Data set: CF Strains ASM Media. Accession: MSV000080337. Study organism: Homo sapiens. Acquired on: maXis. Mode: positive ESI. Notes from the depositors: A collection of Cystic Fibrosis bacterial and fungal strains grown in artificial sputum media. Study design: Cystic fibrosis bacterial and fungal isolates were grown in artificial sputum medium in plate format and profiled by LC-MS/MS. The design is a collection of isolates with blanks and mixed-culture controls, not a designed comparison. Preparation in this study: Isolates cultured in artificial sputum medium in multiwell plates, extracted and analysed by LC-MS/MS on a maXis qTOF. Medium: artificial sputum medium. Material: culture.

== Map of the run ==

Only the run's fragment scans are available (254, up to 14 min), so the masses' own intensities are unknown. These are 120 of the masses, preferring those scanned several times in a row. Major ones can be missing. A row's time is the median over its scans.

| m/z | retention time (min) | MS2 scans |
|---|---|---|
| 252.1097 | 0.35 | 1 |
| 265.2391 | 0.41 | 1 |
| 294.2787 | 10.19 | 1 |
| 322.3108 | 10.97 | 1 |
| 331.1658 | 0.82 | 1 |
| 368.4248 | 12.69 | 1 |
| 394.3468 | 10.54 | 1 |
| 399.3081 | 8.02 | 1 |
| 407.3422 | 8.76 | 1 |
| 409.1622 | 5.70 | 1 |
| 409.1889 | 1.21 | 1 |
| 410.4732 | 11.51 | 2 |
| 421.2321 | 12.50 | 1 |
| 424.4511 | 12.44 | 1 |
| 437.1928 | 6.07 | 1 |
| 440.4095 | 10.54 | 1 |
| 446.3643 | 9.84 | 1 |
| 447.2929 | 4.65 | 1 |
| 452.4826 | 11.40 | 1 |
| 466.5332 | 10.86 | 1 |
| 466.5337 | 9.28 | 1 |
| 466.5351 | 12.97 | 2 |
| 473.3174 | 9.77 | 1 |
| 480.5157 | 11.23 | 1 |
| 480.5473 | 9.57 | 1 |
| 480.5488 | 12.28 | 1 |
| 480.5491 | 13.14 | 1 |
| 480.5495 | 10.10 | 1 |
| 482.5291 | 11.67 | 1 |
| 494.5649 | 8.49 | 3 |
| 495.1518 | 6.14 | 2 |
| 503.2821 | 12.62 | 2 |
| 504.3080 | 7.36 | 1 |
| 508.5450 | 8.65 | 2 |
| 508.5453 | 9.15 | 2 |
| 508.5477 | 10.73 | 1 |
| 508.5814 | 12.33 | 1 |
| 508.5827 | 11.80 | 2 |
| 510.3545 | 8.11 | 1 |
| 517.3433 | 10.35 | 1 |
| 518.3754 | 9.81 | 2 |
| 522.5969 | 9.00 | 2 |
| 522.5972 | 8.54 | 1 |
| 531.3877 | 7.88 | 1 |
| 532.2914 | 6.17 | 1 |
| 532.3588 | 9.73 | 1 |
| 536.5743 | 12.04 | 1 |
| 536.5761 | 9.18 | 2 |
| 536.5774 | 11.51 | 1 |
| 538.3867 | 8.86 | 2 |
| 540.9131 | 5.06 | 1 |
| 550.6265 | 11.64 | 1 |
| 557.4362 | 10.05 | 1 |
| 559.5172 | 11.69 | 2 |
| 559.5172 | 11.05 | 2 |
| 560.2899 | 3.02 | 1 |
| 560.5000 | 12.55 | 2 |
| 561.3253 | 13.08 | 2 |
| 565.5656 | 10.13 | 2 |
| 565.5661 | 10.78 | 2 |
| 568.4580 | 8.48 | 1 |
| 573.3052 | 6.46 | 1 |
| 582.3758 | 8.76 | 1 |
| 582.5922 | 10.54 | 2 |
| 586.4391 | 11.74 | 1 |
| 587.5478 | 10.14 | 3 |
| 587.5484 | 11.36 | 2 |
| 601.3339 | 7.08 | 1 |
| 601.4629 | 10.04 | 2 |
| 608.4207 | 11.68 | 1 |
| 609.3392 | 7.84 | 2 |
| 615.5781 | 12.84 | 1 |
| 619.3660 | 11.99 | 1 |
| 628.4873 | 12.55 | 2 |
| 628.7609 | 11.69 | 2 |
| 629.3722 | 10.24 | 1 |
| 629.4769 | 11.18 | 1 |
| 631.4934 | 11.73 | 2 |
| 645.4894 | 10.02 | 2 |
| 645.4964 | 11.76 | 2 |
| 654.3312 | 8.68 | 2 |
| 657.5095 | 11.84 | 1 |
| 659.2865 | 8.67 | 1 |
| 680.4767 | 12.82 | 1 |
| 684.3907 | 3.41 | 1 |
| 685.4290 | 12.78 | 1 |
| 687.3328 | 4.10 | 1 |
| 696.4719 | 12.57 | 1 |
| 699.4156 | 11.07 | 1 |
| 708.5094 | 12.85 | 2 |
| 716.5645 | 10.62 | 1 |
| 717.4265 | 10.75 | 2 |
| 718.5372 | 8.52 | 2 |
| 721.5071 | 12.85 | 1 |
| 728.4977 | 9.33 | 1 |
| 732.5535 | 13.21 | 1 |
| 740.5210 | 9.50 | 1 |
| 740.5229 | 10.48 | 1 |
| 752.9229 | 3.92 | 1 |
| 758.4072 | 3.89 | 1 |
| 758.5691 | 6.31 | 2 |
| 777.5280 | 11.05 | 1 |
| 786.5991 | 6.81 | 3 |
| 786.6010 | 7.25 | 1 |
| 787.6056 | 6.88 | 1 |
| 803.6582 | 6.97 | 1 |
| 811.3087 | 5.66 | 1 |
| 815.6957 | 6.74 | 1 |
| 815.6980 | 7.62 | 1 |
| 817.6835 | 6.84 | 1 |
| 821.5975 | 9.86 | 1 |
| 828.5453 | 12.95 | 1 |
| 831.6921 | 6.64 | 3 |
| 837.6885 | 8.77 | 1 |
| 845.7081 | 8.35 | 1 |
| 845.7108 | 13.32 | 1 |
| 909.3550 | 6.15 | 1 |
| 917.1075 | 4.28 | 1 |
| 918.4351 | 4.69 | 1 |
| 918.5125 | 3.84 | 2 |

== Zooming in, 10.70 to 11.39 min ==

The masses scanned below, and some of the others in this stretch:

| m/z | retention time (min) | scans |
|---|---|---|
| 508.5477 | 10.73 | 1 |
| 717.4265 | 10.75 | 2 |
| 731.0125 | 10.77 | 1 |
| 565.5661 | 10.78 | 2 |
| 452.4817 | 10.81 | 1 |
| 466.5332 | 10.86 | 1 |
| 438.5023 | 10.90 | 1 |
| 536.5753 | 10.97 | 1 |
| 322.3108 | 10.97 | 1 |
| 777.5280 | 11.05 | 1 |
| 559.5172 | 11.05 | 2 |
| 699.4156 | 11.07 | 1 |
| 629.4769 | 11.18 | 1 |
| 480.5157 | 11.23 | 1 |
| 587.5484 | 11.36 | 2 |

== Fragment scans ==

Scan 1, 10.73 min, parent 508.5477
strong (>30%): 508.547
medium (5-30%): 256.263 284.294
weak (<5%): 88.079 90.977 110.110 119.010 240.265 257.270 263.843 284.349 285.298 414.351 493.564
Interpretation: Ion formula probably C34H70NO+. This scan alone may not settle the call.

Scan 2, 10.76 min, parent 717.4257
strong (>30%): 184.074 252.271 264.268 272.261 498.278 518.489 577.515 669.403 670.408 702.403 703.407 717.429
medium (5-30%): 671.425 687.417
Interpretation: Precursor loses CH2O to 687.417.

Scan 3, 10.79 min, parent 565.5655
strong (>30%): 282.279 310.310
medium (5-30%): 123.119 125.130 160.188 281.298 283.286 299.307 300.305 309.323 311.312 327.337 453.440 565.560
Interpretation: [M+H]+ of C36H72N2O2; a weak lead is N-[2-(hexadecanoylamino)ethyl]octadecanamide, CCCCCCCCCCCCCCCCCC(=O)NCCNC(=O)CCCCCCCCCCCCCCC or something close to it. This scan alone may not settle the call. Confidence 0.69.
Peak formulas, by exact mass: m/z 282.279 C18H36NO+ | m/z 299.307 C18H39N2O+ | m/z 310.310 C20H40NO+ | m/z 327.337 C20H43N2O+ | m/z 453.440 C28H57N2O2+

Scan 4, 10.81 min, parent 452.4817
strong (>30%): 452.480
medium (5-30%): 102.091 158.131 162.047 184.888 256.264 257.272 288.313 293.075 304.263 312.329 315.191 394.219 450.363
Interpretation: Ion formula probably C30H62NO+.

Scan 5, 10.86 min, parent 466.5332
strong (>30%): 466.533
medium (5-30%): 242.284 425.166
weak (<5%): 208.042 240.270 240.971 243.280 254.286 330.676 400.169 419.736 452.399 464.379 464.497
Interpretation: Ion formula probably C32H68N+. This scan alone may not settle the call.

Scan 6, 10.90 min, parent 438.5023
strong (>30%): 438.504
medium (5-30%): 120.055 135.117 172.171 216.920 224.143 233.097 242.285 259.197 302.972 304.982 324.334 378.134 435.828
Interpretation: Ion formula probably C30H64N+. This scan alone may not settle the call.

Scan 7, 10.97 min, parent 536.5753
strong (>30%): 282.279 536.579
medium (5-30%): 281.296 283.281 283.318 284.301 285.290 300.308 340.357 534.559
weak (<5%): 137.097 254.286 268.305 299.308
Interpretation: Ion formula probably C36H74NO+. Confidence 0.57.
Structure candidates for C36H73NO [M+H]+, most likely first: N-octadecyloctadecanamide, CCCCCCCCCCCCCCCCCCNC(=O)CCCCCCCCCCCCCCCCC 0.13 | something else 0.87
Peak formulas, by exact mass: m/z 254.286 C17H36N+ | m/z 282.279 C18H36NO+ | m/z 340.357 C22H46NO+ | m/z 536.579 C36H74NO+ (precursor)

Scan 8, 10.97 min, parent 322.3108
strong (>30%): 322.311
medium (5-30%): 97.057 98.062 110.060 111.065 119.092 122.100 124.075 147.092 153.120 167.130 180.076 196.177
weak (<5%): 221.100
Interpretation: Ion formula probably C21H40NO+.

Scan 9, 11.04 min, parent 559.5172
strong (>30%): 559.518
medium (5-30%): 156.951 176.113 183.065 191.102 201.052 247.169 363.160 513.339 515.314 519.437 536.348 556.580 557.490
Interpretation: Ion formula probably C34H68N2NaO2+. This ion alone may not settle the call.

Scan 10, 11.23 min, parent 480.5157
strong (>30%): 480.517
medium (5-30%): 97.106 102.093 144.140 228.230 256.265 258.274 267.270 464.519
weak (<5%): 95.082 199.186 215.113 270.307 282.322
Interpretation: Ion formula probably C32H66NO+.

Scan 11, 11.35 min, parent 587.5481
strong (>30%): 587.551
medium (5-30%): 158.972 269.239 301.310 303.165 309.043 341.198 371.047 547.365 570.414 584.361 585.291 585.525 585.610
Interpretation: Ion formula probably C36H72N2NaO2+. This ion alone may not settle the call. Much of the strong signal is not assigned to this ion.

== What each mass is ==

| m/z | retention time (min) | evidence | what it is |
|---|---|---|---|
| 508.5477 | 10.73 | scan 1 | tentatively C34H70NO+ |
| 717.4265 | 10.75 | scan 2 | no label |
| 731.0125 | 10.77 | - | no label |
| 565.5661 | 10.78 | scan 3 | tentatively N-[2-(hexadecanoylamino)ethyl]octadecanamide or an isomer, C36H72N2O2 [M+H]+, usually a lab contaminant |
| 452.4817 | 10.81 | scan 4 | tentatively C30H62NO+ |
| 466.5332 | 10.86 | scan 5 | tentatively C32H68N+ |
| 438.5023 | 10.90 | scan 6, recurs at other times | tentatively C30H64N+ (perhaps background, or a peak's tail) |
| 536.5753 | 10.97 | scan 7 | tentatively C36H74NO+ |
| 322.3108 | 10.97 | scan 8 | tentatively C21H40NO+ |
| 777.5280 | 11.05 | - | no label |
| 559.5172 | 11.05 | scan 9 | tentatively C34H68N2NaO2+ |
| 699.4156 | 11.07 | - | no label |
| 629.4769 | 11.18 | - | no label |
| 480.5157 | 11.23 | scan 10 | tentatively C32H66NO+ |
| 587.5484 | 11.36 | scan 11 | tentatively C36H72N2NaO2+ (the spectrum may be mixed) |